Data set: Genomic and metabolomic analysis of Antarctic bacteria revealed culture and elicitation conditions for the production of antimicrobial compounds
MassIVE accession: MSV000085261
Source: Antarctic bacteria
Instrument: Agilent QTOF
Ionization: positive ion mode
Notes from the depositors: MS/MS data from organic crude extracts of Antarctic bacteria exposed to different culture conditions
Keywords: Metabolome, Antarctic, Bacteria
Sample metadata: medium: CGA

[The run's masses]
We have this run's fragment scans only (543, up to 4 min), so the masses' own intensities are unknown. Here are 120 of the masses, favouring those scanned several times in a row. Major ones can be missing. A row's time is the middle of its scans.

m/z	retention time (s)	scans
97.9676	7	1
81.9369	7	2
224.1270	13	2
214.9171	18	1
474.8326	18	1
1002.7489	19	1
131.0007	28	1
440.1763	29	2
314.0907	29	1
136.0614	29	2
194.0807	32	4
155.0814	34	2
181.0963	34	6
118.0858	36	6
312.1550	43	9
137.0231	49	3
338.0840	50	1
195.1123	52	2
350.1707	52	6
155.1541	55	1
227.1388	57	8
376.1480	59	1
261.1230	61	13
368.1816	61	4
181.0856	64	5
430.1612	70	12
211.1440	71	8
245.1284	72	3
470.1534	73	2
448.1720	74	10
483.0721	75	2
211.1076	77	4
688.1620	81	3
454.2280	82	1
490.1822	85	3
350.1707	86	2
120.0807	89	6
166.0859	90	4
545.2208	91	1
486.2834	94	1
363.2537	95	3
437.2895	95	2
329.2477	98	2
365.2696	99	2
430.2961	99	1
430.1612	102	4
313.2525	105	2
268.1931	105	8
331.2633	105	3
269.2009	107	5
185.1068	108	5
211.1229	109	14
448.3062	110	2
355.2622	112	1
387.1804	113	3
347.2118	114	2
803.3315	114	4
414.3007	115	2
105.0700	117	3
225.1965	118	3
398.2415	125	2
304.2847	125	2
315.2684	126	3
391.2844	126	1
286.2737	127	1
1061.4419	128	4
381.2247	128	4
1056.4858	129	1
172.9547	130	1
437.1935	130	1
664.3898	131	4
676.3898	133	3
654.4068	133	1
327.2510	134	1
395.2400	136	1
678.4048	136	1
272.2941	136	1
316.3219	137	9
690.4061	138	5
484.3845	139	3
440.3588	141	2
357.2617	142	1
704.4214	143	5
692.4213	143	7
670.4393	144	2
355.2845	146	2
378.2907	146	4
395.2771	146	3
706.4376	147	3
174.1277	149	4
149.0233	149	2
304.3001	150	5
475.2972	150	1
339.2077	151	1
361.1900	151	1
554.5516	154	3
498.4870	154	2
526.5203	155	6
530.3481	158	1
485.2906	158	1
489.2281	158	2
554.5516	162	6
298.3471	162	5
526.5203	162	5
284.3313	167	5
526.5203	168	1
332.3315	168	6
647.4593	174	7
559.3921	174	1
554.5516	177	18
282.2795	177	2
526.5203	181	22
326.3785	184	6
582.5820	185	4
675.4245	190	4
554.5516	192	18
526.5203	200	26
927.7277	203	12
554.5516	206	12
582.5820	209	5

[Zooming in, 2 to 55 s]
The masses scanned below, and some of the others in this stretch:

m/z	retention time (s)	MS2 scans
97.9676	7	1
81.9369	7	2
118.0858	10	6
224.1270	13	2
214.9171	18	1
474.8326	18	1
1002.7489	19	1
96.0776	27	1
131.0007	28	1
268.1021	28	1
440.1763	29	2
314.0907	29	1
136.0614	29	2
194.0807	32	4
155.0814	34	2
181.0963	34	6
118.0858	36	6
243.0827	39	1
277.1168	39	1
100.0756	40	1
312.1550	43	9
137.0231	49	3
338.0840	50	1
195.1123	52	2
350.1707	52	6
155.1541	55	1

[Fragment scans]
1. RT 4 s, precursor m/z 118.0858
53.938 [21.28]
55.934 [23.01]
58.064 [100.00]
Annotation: Ion formula probably C5H12NO2+.
Annotated peaks: 58.064 C3H8N+ (C2H4O2 lost)

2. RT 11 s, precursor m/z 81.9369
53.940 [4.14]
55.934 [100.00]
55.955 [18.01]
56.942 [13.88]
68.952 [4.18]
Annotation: Likely inorganic or metal-containing ion.

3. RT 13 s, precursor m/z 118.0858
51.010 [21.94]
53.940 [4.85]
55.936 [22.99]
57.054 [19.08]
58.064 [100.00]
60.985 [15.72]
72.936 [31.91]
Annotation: Composition C5H12NO2+; not identified further.

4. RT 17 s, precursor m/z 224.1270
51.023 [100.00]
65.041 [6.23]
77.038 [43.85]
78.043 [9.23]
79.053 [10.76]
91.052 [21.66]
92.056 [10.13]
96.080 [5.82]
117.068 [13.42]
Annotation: Composition C12H18NO3+; not identified further. A better scan would help confirm this.
Annotated peaks: 117.068 C9H9+; 96.080 C6H10N+; 79.053 C6H7+; 77.038 C6H5+; 51.023 C4H3+

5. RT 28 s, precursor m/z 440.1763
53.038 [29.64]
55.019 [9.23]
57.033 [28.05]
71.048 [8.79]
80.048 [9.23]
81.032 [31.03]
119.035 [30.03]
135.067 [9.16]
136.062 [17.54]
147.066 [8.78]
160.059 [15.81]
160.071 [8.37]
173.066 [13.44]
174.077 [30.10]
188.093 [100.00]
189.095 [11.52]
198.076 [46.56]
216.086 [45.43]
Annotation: Fragments with one fitting formula: 57.033 C3H5O+, 55.019 C3H3O+. Formula: undetermined. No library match.

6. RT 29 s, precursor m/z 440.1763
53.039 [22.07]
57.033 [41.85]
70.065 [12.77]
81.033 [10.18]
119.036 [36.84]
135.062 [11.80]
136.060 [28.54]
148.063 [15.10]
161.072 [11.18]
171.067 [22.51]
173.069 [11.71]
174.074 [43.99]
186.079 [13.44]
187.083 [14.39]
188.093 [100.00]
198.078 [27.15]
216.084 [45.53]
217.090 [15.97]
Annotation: Fragments with one fitting formula: 70.065 C4H8N+, 57.033 C3H5O+, 53.039 C4H5+. Formula: undetermined. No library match.

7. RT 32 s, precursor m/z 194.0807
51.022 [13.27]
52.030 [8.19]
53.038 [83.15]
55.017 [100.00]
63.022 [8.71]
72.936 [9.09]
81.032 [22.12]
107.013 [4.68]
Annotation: Composition C10H12NO3+; not identified further.
Annotated peaks: 81.032 C5H5O+; 63.022 C5H3+; 55.017 C3H3O+; 53.038 C4H5+; 51.022 C4H3+

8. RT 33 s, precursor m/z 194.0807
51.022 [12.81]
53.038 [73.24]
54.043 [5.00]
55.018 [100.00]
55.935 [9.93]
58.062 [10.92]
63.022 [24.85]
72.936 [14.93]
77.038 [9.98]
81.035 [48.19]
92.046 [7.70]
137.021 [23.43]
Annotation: Composition C10H12NO3+; not identified further.
Annotated peaks: 81.035 C5H5O+; 77.038 C6H5+; 63.022 C5H3+; 55.018 C3H3O+; 53.038 C4H5+; 51.022 C4H3+

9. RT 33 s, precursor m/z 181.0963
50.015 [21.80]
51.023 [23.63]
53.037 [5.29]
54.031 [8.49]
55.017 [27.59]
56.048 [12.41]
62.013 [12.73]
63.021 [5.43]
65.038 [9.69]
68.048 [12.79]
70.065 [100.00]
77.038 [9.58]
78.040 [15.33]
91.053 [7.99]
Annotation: Composition C9H13N2O2+; not identified further.
Annotated peaks: 91.053 C7H7+ (C2H6N2O2 lost); 77.038 C6H5+; 70.065 C4H8N+; 68.048 C4H6N+; 65.038 C5H5+; 63.021 C5H3+; 56.048 C3H6N+; 55.017 C3H3O+; 51.023 C4H3+

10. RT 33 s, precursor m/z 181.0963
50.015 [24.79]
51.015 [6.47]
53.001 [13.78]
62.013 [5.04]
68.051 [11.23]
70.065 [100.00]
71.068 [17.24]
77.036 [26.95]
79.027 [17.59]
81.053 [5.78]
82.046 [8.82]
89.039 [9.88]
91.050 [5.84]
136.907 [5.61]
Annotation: Ion formula probably C9H13N2O2+.
Annotated peaks: 91.050 C2H7N2O2+ (C7H6 lost); 89.039 C7H5+ (C2H8N2O2 lost); 79.027 C4H3N2+; 70.065 C4H8N+; 53.001 C3HO+

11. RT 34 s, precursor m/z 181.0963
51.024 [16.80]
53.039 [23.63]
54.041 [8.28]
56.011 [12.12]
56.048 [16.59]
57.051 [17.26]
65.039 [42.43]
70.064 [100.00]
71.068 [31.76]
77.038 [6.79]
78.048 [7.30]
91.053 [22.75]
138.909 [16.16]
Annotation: Composition C9H13N2O2+; not identified further.
Annotated peaks: 91.053 C7H7+ (C2H6N2O2 lost); 77.038 C6H5+; 70.064 C4H8N+; 65.039 C5H5+; 56.048 C3H6N+; 56.011 C2H2NO+; 53.039 C4H5+; 51.024 C4H3+

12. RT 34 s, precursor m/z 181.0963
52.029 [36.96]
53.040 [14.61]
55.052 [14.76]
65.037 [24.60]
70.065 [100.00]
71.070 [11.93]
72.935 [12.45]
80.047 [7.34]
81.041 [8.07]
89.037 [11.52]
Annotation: Ion formula probably C9H13N2O2+.
Annotated peaks: 89.037 C7H5+ (C2H8N2O2 lost); 70.065 C4H8N+; 65.037 C5H5+; 53.040 C4H5+

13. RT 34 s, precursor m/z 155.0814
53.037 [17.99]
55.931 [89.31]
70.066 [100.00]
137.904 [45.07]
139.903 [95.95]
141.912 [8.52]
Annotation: C7H11N2O2+; most likely C7H10N2O2 as [M+H]+. No structure assigned. Much of the strong signal is not assigned to this ion.

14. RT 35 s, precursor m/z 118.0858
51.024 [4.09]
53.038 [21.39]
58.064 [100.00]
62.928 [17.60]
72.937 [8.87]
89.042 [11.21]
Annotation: Composition C5H12NO2+; not identified further.
Annotated peaks: 58.064 C3H8N+ (C2H4O2 lost); 53.038 C4H5+; 51.024 C4H3+

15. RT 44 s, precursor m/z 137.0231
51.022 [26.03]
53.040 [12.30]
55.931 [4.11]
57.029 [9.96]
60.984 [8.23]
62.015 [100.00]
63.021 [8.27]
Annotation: Composition C7H5O3+; not identified further. A better scan would help confirm this.
Annotated peaks: 63.021 C5H3+ (C2H2O3 lost); 53.040 C4H5+ (C3O3 lost); 51.022 C4H3+ (C3H2O3 lost)

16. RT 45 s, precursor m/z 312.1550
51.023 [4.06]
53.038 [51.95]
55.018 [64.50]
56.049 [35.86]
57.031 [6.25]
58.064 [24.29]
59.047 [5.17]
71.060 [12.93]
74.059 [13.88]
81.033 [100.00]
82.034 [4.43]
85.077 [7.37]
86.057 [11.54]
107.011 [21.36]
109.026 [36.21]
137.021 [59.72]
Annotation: Fragments with one fitting formula: 74.059 C3H8NO+, 71.060 C3H7N2+, 58.064 C3H8N+, 56.049 C3H6N+, 55.018 C3H3O+. Candidate ion formulas, none certain: C15H18N7O+, score 0.22. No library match.

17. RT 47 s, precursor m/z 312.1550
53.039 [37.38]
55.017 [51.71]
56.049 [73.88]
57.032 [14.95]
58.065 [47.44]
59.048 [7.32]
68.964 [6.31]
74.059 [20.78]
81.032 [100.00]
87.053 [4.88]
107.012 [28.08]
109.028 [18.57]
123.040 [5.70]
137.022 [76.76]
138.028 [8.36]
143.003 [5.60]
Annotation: Fragments with one fitting formula: 74.059 C3H8NO+, 59.048 C3H7O+, 58.065 C3H8N+, 57.032 C3H5O+, 56.049 C3H6N+, 55.017 C3H3O+, 53.039 C4H5+. Candidate ion formulas, none certain: C14H22N3O5+, score 0.27. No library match.

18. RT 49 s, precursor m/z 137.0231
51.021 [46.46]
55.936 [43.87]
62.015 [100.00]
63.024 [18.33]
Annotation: C7H5O3+; most likely C7H4O3 as [M+H]+. No structure assigned. A better scan would help confirm this.
Annotated peaks: 63.024 C5H3+ (C2H2O3 lost)
Chance of each structure for C7H4O3 [M+H]+: 2,3-dihydroxybicyclo[4.1.0]hepta-1(6),2,4-trien-7-one, O=c1c2ccc(O)c(O)c12: 0.08; O=C1Oc2cccc(O)c21 (in silico): 0.06; 1,2-benzodioxol-3-one, O=c1ooc2ccccc12: 0.05; 2,5-dihydroxybicyclo[4.1.0]hepta-1,3,5-trien-7-one, O=c1c2c(O)ccc(O)c12: 0.05; other: 0.76

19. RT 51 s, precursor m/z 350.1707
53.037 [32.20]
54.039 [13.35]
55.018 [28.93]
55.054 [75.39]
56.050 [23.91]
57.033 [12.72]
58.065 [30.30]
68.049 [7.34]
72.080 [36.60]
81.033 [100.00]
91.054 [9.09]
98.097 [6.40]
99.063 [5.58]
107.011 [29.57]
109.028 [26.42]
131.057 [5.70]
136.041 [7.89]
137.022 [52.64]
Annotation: Ion formula probably C17H24N3O5+. Another ion of the same compound would help confirm this.
Annotated peaks: 137.022 C7H5O3+; 109.028 C6H5O2+; 98.097 C6H12N+; 91.054 C7H7+; 81.033 C5H5O+; 72.080 C4H10N+; 68.049 C4H6N+; 58.065 C3H8N+; 57.033 C3H5O+; 56.050 C3H6N+; 55.054 C4H7+; 55.018 C3H3O+; 53.037 C4H5+

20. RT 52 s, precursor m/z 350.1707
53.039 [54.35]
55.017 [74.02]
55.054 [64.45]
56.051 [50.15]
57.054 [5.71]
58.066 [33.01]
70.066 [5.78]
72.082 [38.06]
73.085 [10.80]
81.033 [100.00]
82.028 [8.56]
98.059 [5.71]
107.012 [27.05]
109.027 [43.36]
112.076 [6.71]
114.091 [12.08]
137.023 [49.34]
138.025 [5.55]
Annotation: Ion formula probably C17H24N3O5+. Another ion of the same compound would help confirm this.
Annotated peaks: 137.023 C7H5O3+; 114.091 C6H12NO+; 112.076 C6H10NO+; 109.027 C6H5O2+; 98.059 C5H8NO+; 82.028 C4H4NO+; 81.033 C5H5O+; 72.082 C4H10N+; 70.066 C4H8N+; 58.066 C3H8N+; 56.051 C3H6N+; 55.054 C4H7+; 55.017 C3H3O+; 53.039 C4H5+

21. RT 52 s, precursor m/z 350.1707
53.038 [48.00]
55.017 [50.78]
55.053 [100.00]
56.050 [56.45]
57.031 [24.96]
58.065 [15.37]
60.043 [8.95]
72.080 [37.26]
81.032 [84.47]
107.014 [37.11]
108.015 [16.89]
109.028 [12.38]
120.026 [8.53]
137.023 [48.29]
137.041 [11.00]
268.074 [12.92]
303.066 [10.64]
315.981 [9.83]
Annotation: Ion formula probably C17H24N3O5+. Another ion of the same compound would help confirm this.
Annotated peaks: 137.023 C7H5O3+; 109.028 C6H5O2+; 81.032 C5H5O+; 72.080 C4H10N+; 60.043 C2H6NO+; 58.065 C3H8N+; 56.050 C3H6N+; 55.053 C4H7+; 55.017 C3H3O+; 53.038 C4H5+

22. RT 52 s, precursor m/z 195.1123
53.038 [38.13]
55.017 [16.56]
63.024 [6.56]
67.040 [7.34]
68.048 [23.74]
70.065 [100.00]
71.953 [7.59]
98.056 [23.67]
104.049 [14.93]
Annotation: Likely O=C1C2CCCN2C(=O)C2CCCN12 or a close isomer (C10H14N2O2, [M+H]+).
Annotated peaks: 104.049 C7H6N+ (C3H9NO2 lost); 70.065 C4H8N+; 68.048 C4H6N+; 63.024 C5H3+; 55.017 C3H3O+; 53.038 C4H5+

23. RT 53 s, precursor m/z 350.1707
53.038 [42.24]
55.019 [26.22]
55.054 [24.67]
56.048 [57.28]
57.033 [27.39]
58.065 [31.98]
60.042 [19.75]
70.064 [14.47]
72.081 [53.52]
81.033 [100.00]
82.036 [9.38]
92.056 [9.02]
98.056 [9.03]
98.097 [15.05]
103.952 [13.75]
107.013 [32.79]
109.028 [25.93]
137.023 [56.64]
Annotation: Ion formula probably C17H24N3O5+. Another ion of the same compound would help confirm this.
Annotated peaks: 137.023 C7H5O3+; 109.028 C6H5O2+; 98.097 C6H12N+; 81.033 C5H5O+; 72.081 C4H10N+; 70.064 C4H8N+; 58.065 C3H8N+; 57.033 C3H5O+; 56.048 C3H6N+; 55.054 C4H7+; 55.019 C3H3O+; 53.038 C4H5+

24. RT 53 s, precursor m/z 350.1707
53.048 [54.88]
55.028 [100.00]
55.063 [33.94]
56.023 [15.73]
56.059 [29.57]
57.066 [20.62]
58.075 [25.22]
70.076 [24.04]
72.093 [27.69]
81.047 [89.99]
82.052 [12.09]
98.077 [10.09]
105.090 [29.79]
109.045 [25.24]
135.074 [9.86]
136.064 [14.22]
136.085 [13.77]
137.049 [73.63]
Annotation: Ion formula probably C17H24N3O5+. Another ion of the same compound would help confirm this.

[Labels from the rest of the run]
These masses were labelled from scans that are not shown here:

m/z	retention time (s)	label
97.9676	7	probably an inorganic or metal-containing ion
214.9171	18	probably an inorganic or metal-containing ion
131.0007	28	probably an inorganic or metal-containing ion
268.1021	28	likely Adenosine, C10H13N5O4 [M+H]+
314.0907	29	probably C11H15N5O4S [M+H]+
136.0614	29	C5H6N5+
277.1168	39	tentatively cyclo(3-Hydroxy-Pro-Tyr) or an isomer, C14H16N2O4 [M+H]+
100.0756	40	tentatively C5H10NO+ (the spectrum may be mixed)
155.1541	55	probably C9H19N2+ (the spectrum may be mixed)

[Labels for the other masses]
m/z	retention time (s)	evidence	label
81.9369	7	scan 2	probably an inorganic or metal-containing ion
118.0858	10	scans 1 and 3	tentatively C5H12NO2+
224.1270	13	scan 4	probably C12H18NO3+
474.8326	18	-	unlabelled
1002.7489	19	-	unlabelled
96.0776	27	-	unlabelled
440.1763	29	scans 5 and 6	unlabelled
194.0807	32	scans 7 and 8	C10H12NO3+
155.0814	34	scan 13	probably C7H10N2O2 [M+H]+ (the spectrum may be mixed)
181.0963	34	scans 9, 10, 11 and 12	C9H13N2O2+
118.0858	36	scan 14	C5H12NO2+
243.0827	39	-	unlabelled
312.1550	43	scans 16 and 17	unlabelled
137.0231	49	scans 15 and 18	probably C7H4O3 [M+H]+
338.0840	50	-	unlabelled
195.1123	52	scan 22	likely O=C1C2CCCN2C(=O)C2CCCN12 or an isomer, C10H14N2O2 [M+H]+
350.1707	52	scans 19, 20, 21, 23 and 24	tentatively C17H24N3O5+